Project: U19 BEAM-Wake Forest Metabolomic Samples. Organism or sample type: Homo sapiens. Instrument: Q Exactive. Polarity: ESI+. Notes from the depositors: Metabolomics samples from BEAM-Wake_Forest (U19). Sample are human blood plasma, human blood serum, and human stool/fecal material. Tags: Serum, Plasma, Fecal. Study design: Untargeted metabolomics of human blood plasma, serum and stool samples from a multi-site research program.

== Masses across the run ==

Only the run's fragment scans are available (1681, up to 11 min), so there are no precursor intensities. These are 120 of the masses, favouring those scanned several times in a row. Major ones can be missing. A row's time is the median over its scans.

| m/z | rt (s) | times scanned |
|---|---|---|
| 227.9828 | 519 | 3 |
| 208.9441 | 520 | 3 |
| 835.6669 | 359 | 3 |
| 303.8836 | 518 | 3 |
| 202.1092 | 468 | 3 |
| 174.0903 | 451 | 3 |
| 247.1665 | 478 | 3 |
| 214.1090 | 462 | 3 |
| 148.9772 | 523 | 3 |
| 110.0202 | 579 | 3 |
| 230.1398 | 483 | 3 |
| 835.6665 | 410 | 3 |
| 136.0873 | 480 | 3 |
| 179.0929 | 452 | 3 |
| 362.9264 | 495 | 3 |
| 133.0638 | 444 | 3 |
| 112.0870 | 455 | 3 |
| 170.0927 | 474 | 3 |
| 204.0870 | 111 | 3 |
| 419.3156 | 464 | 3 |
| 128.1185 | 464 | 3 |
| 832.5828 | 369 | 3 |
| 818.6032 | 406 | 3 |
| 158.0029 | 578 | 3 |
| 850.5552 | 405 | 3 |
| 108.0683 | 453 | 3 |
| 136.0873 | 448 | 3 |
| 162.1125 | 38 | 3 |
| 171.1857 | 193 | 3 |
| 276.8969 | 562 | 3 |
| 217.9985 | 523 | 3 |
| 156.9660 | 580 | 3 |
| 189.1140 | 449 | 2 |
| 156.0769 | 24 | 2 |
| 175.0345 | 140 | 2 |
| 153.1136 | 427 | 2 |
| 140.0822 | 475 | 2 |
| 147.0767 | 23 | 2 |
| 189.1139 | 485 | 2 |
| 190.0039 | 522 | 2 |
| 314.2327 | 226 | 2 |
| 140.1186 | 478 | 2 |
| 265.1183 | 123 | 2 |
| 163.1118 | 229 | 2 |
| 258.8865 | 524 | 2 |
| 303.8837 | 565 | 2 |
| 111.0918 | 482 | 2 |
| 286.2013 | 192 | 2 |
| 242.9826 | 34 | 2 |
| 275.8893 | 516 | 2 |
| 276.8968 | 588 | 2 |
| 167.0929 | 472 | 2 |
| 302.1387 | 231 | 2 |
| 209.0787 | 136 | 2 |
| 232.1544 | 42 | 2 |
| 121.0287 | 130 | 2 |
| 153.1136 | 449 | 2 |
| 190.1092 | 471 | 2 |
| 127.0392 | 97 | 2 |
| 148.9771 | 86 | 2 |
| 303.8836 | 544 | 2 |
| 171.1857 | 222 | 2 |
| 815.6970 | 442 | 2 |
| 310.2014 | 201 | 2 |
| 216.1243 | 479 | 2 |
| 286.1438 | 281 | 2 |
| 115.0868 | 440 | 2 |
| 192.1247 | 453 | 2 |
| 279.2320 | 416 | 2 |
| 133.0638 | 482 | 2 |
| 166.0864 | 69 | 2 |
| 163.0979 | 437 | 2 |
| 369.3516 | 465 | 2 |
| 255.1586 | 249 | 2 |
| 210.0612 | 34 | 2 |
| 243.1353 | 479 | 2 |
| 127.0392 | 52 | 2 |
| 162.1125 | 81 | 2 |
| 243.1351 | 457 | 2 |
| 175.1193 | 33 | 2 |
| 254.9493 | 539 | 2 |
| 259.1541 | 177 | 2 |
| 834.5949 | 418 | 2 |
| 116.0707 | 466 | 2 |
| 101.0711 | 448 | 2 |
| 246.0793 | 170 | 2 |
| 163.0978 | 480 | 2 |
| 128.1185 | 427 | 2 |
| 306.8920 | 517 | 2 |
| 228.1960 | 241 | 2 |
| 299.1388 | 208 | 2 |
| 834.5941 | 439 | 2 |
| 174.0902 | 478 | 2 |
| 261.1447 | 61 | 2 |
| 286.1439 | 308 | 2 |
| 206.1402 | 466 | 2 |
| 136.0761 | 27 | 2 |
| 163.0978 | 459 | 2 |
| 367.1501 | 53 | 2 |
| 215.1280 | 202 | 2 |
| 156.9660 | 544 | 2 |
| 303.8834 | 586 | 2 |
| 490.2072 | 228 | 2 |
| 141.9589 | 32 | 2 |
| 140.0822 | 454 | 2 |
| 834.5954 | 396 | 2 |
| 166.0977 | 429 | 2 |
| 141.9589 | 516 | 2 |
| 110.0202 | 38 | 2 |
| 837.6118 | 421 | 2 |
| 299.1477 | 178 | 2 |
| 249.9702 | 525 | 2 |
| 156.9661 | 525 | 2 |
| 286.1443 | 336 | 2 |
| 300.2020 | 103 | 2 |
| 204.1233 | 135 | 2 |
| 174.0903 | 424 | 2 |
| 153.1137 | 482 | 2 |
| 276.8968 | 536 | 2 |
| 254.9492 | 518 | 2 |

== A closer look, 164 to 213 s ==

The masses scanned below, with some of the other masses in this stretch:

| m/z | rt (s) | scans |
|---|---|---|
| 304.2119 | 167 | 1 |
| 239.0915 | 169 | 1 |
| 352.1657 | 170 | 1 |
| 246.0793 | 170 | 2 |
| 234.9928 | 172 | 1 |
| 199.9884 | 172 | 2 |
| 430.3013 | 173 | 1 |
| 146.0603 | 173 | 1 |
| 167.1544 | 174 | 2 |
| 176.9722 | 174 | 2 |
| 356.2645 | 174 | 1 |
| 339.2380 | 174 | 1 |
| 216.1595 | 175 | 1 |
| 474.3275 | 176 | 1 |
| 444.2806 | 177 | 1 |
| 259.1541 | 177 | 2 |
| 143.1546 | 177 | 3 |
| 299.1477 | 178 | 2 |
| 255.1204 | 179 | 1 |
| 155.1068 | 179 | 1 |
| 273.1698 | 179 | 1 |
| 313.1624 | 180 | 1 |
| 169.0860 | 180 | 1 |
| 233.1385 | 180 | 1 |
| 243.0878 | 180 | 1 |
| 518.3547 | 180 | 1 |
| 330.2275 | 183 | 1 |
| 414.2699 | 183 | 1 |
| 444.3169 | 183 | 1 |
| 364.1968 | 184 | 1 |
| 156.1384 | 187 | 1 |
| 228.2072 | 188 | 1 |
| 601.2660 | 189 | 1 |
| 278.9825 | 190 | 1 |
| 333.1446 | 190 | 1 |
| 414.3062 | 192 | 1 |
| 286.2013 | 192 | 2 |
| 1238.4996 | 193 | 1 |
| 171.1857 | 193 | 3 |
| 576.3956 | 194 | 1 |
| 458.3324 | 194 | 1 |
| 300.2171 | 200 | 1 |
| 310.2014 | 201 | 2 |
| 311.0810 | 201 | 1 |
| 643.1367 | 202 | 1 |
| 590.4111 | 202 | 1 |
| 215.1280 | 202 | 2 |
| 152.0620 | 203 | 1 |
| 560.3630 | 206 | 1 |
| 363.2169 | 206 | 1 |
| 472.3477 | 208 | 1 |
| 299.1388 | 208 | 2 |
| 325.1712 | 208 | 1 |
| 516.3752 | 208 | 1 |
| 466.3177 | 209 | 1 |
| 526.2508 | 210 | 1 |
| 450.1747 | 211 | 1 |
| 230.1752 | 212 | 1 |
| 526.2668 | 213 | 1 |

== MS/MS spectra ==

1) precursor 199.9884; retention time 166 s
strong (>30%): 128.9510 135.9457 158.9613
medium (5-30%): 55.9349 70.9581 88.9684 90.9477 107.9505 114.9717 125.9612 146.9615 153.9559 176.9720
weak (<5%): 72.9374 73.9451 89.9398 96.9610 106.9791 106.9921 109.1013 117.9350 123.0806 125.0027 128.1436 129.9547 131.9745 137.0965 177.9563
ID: Reads as inorganic or metal-containing ion.

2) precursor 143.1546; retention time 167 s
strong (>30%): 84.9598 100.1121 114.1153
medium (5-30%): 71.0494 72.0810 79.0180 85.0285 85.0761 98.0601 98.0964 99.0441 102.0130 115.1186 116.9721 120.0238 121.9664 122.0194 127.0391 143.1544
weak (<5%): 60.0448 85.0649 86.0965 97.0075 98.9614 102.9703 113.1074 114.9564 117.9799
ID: Peaks explained: 100.1121 C6H14N+, 98.0964 C6H12N+, 85.0761 C4H9N2+, 72.0810 C4H10N+. C8H19N2+; most likely C8H18N2 as [M+H]+. No structure assigned.

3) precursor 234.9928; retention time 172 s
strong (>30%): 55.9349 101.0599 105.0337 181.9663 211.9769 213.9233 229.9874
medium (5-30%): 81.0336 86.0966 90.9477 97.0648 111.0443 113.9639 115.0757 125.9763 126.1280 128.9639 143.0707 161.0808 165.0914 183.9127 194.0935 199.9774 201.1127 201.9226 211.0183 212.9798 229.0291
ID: Reads as inorganic or metal-containing ion.

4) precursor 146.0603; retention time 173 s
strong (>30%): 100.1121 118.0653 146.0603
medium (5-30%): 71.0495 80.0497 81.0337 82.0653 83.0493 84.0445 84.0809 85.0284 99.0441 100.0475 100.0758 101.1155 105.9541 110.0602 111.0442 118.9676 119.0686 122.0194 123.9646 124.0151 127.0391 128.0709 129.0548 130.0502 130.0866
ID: Assigned ions: 118.0653 C8H8N+, 81.0337 C5H5O+, 80.0497 C5H6N+. The ion is C9H8NO+.

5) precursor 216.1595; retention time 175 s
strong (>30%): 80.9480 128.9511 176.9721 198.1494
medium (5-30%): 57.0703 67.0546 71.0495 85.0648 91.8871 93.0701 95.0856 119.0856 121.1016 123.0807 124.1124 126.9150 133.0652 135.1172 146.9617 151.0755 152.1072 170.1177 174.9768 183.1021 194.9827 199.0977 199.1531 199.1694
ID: Fragment formulas: 198.1494 C11H20NO2+, 170.1177 C9H16NO2+, 123.0807 C8H11O+. Ion formula probably C11H22NO3+. Some main peaks are unassigned, so the spectrum may be mixed.

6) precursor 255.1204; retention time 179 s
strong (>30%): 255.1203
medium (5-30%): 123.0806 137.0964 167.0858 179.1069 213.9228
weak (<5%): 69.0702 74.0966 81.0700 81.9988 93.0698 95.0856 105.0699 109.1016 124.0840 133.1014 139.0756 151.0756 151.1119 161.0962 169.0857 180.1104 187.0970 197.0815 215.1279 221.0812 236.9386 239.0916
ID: C11H20NaO5+; most likely C11H20O5 as [M+Na]+. No structure assigned. Another ion of the same compound would help confirm this.

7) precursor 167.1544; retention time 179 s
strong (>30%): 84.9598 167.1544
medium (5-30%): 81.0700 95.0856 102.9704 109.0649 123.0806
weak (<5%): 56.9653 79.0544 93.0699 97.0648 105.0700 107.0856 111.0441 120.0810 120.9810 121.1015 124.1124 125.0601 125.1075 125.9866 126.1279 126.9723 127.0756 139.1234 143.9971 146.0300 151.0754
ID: Ion formula probably C10H19N2+. This spectrum alone may not be enough to confirm it. Some main peaks are unassigned, so the spectrum may be mixed.

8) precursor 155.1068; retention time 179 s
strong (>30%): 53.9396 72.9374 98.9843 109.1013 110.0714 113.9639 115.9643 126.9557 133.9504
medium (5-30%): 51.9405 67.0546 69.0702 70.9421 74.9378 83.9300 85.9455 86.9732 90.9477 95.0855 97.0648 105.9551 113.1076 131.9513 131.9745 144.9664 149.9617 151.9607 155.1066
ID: The ion is C9H15O2+. A better scan would help confirm this. Some main peaks are unassigned, so the spectrum may be mixed.

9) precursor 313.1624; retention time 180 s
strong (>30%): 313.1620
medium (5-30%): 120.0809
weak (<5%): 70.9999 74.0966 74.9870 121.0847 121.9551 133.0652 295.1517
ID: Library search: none. No formula scored well. Small ions: 120.0809 C8H10N+, 74.0966 C4H12N+. Possible markers: 120.0809 (phenylalanine immonium).

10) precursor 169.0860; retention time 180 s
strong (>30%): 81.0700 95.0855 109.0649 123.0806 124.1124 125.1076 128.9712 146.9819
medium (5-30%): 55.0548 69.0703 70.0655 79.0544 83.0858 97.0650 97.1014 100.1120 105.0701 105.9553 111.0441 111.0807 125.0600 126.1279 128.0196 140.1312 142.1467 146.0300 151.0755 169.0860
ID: Fragments: 123.0806 C8H11O+, 109.0649 C7H9O+, 95.0855 C7H11+. C9H13O3+; most likely C9H12O3 as [M+H]+. No structure assigned.
Chance of each structure for C9H12O3 [M+H]+: 3,5-dimethyl-5-(2-oxopropyl)furan-2-one, CC(=O)CC1(C)C=C(C)C(=O)O1 (10%); 3-methyl-2-(3-oxobutyl)-2H-furan-5-one, CC(=O)CCC1OC(=O)C=C1C (9%); CC(=O)CCC1=C(C)COC1=O (in silico) (6%); not listed (75%)

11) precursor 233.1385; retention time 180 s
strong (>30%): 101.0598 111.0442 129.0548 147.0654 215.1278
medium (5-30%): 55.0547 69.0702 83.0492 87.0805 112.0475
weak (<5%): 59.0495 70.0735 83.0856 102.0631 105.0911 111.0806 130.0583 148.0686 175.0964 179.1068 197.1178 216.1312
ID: Appears at about the same time as scan 6, and the two masses fit one molecule, C11H20O5, as [M+Na]+ there and [M+H]+ here. [M+H]+ of C11H20O5; best candidate, uncertain: neopentyl glycol adipate, CC(C)(CO)COC(=O)CCCCC(=O)O. Likely class: Hydroxy acids and derivatives.
Chance of each structure for C11H20O5 [M+H]+: neopentyl glycol adipate, CC(C)(CO)COC(=O)CCCCC(=O)O (51%); 6-(3-hydroxypentoxy)-6-oxohexanoic acid, CCC(O)CCOC(=O)CCCCC(=O)O (4%); not listed (45%)

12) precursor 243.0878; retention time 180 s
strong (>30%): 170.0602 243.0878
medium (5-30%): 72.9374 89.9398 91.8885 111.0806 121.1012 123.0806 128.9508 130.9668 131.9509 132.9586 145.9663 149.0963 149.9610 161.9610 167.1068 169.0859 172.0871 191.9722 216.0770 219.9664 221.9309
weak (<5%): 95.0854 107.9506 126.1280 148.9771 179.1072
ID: Ion formula probably C12H11N4O2+. A better scan would help confirm this.
Chance of each structure for C12H10N4O2 [M+H]+: lumichrome, Cc1cc2nc3[nH]c(=O)[nH]c(=O)c3nc2cc1C (18%); not listed (82%)

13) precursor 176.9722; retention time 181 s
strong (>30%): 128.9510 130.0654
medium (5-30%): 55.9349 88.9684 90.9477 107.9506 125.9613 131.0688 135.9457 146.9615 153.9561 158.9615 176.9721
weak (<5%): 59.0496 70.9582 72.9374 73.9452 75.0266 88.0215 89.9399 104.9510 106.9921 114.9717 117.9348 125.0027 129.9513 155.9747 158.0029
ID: Reads as inorganic or metal-containing ion.

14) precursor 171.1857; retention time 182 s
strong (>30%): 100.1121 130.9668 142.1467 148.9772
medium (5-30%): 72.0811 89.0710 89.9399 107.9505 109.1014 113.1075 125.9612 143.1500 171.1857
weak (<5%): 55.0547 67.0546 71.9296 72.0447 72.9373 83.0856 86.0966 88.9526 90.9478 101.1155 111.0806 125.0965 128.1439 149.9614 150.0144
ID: The ion is C10H23N2+. A better scan would help confirm this. Some main peaks are unassigned, so the spectrum may be mixed.

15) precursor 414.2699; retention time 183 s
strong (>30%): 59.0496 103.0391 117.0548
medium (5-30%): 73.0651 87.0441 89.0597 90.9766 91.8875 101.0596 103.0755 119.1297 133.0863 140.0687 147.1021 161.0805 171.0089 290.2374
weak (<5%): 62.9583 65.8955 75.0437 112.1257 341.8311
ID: C18H40NO9+; most likely C18H36O9 as [M+NH4]+. No structure assigned. Likely class: Carboxylic acids and derivatives.
Chance of each structure for C18H36O9 [M+NH4]+: COC(=O)COCCOCCOCCOCCOCCOCCOC(C)C (24%); COCCOCCOCCOCCOCCOCCOCC(=O)OC(C)C (in silico) (3%); not listed (73%)

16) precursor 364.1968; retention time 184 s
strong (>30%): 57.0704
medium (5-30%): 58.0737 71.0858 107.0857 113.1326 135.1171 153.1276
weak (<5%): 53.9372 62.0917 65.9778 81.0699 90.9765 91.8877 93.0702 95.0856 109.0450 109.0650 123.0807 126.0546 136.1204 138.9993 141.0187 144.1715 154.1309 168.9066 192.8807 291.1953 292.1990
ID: C16H30NO8+; most likely C16H26O8 as [M+NH4]+. No structure assigned. Likely class: Organooxygen compounds. A better scan would help confirm this.

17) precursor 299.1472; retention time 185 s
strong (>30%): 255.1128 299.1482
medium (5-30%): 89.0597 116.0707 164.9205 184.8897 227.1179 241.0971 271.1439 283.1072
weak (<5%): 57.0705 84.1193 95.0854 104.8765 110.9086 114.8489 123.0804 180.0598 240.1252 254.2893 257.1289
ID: Ion formula probably C13H24NaO6+. Another ion of the same compound would help confirm this.

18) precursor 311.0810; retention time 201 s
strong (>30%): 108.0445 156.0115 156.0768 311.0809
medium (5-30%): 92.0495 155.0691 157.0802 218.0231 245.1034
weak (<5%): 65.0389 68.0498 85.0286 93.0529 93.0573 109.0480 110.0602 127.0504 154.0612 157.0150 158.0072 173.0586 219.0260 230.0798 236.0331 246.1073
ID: Level 2: Sulfadimethoxine | C12H14N4O4S | [M+H]+ | S(=O)(=O)(Nc1cc(OC)nc(OC)n1)c1ccc(N)cc1 Ambiguous: Sulfadoxine (COc1ncnc(NS(=O)(=O)c2ccc(N)cc2)c1OC) fits too.

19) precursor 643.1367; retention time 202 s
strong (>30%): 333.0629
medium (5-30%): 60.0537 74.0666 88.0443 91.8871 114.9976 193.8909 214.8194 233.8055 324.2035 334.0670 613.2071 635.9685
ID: Appears at about the same time as scan 18, and the two masses fit one molecule, C12H14N4O4S, as [M+H]+ there and [2M+Na]+ here. Likely Sulfadimethoxine, COc1cc(NS(=O)(=O)c2ccc(N)cc2)nc(OC)n1 (C12H14N4O4S, [2M+Na]+). Likely class: Benzene and substituted derivatives. Another ion of the same compound would help confirm this.

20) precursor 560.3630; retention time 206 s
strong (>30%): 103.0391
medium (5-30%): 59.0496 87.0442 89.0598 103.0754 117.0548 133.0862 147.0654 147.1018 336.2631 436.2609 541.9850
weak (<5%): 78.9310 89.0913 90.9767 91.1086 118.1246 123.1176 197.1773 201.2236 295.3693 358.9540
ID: Assigned ions: 103.0391 C4H7O3+, 59.0496 C3H7O+. C25H54NO12+; most likely C25H50O12 as [M+NH4]+. No structure assigned. Likely class: Carboxylic acids and derivatives.
Chance of each structure for C25H50O12 [M+NH4]+: COCCOCCOCCOCCOCCOCCOCCOCCOCCOCC(=O)OC(C)(C)C (45%); CCCCOCCOCCOCCOCCOCCOCCOCCOCCOCCOCC(=O)OC (6%); not listed (49%)

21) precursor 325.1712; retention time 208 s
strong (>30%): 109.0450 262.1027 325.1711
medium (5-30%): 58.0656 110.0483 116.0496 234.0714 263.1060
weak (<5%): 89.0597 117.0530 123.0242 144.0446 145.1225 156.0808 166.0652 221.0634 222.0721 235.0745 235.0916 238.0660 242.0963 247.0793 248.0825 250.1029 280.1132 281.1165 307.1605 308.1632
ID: Marker ions: 109.0450 fluorobenzyl. Citalopram, C20H21FN2O, [M+H]+, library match (level 2). SMILES CN(C)CCCC1(c2ccc(F)cc2)OCc2cc(C#N)ccc21

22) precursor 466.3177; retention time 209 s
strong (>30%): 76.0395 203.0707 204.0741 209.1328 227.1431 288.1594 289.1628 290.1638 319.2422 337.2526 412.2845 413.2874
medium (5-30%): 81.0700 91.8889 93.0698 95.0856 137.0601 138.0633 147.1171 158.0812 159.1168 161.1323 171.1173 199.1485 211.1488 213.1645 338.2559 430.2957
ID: Assigned ions: 412.2845 C26H38NO3+, 337.2526 C24H33O+, 319.2422 C24H31+, 209.1328 C16H17+, 203.0707 C12H11O3+, 76.0395 C2H6NO2+. Ion formula probably C26H44NO6+.

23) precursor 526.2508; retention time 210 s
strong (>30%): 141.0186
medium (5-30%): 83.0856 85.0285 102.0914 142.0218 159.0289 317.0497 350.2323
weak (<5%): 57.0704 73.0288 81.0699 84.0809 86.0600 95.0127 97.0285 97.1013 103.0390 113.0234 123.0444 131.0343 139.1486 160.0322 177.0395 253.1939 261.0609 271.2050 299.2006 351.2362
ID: Assigned product ions: 159.0289 C6H7O5+, 141.0186 C6H5O4+. C22H40NO13+; most likely C22H36O13 as [M+NH4]+. No structure assigned.

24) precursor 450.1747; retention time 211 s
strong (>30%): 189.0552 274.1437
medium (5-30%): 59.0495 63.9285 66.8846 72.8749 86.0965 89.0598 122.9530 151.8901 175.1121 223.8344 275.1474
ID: Fragment formulas: 274.1437 C16H20NO3+, 189.0552 C11H9O3+. C22H28NO9+; most likely C22H27NO9 as [M+H]+. No structure assigned.
Chance of each structure for C22H27NO9 [M+H]+: O=C(O)C1OC(Oc2cc(C=CC=CC(=O)N3CCCCC3)ccc2O)C(O)C(O)C1O (13%); O=C(O)C1OC(Oc2ccc(C=CC=CC(=O)N3CCCCC3)cc2O)C(O)C(O)C1O (in silico) (12%); not listed (75%)

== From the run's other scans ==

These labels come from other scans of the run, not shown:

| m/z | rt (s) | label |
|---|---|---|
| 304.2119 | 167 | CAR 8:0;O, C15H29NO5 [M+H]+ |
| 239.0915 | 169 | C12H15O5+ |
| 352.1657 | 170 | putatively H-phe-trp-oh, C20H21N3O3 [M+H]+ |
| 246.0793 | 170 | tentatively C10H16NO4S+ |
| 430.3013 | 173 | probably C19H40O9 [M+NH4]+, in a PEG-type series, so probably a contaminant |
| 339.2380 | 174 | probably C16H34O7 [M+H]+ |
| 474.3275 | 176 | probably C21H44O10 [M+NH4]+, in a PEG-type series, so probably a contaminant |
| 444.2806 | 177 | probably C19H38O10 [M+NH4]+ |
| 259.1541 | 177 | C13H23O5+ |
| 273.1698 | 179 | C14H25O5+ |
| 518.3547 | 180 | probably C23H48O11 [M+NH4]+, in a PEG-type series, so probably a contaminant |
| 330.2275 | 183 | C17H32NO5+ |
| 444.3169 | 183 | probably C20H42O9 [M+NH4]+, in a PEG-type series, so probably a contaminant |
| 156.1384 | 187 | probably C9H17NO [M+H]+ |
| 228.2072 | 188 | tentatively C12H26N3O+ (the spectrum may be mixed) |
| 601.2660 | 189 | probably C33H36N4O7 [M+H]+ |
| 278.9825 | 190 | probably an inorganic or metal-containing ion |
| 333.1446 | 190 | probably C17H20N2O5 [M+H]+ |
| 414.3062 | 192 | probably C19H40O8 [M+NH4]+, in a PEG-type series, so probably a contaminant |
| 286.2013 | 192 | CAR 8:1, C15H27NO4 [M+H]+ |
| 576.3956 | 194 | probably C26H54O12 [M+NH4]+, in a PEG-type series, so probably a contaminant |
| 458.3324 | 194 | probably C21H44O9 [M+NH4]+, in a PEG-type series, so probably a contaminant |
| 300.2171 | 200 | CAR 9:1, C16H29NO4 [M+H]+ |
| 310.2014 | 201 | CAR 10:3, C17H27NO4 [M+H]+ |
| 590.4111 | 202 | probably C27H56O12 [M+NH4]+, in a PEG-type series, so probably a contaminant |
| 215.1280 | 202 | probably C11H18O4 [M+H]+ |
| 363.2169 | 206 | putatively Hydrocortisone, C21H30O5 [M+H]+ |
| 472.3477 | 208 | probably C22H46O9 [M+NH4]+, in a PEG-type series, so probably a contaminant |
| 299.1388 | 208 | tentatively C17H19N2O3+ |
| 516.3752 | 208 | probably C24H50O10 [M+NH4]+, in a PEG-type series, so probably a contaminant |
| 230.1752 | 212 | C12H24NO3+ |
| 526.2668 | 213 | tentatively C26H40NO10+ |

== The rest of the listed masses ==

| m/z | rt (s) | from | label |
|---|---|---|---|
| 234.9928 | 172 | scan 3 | probably an inorganic or metal-containing ion |
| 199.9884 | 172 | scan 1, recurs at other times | probably an inorganic or metal-containing ion (perhaps background, or a peak's tail) |
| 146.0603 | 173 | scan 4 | probably C9H8NO+ |
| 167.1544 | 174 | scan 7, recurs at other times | tentatively C10H19N2+ (the spectrum may be mixed) (perhaps background, or a peak's tail) |
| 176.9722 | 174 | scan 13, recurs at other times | probably an inorganic or metal-containing ion (perhaps background, or a peak's tail) |
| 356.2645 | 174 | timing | probably [M+NH4]+ of the molecule that gives 339.2380 (C16H34O7) |
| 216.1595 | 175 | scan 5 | tentatively C11H22NO3+ (the spectrum may be mixed) |
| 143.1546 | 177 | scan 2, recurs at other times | probably C8H18N2 [M+H]+ (perhaps background, or a peak's tail) |
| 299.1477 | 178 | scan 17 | tentatively C13H24NaO6+ |
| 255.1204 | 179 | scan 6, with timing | probably [M+Na]+ of the molecule that gives 233.1385 (tentatively neopentyl glycol adipate), usually a lab contaminant |
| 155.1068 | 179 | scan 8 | probably C9H15O2+ (the spectrum may be mixed) |
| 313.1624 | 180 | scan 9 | no label |
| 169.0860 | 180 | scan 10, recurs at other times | probably C9H12O3 [M+H]+ (perhaps background, or a peak's tail) |
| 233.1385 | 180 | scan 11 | tentatively neopentyl glycol adipate, C11H20O5 [M+H]+, usually a lab contaminant |
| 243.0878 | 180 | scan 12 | tentatively C12H11N4O2+ |
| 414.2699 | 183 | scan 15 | probably C18H36O9 [M+NH4]+ |
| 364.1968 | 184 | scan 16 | probably C16H26O8 [M+NH4]+ |
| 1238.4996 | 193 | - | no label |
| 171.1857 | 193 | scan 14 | probably C10H23N2+ (the spectrum may be mixed) |
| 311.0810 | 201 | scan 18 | putatively Sulfadimethoxine or an isomer, C12H14N4O4S [M+H]+, often an added standard |
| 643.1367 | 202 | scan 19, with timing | probably [2M+Na]+ of the molecule that gives 311.0810 (putatively Sulfadimethoxine or an isomer), often an added standard |
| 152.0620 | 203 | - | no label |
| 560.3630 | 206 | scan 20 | probably C25H50O12 [M+NH4]+ |
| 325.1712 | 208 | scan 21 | putatively Citalopram, C20H21FN2O [M+H]+ |
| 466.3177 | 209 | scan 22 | tentatively C26H44NO6+ |
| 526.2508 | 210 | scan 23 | probably C22H36O13 [M+NH4]+ |
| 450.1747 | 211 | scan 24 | probably C22H27NO9 [M+H]+ |

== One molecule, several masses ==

- At 174 s, 2 masses probably come from one molecule, C16H34O7: 339.2380 [M+H]+ and 356.2645 [M+NH4]+.
- At 180 s, 2 masses probably come from one molecule, tentatively neopentyl glycol adipate (C11H20O5), usually a lab contaminant: 233.1385 [M+H]+ and 255.1204 [M+Na]+.
- At 201 s, 2 masses probably come from one molecule, putatively Sulfadimethoxine or an isomer (C12H14N4O4S), often an added standard: 311.0810 [M+H]+ and 643.1367 [2M+Na]+.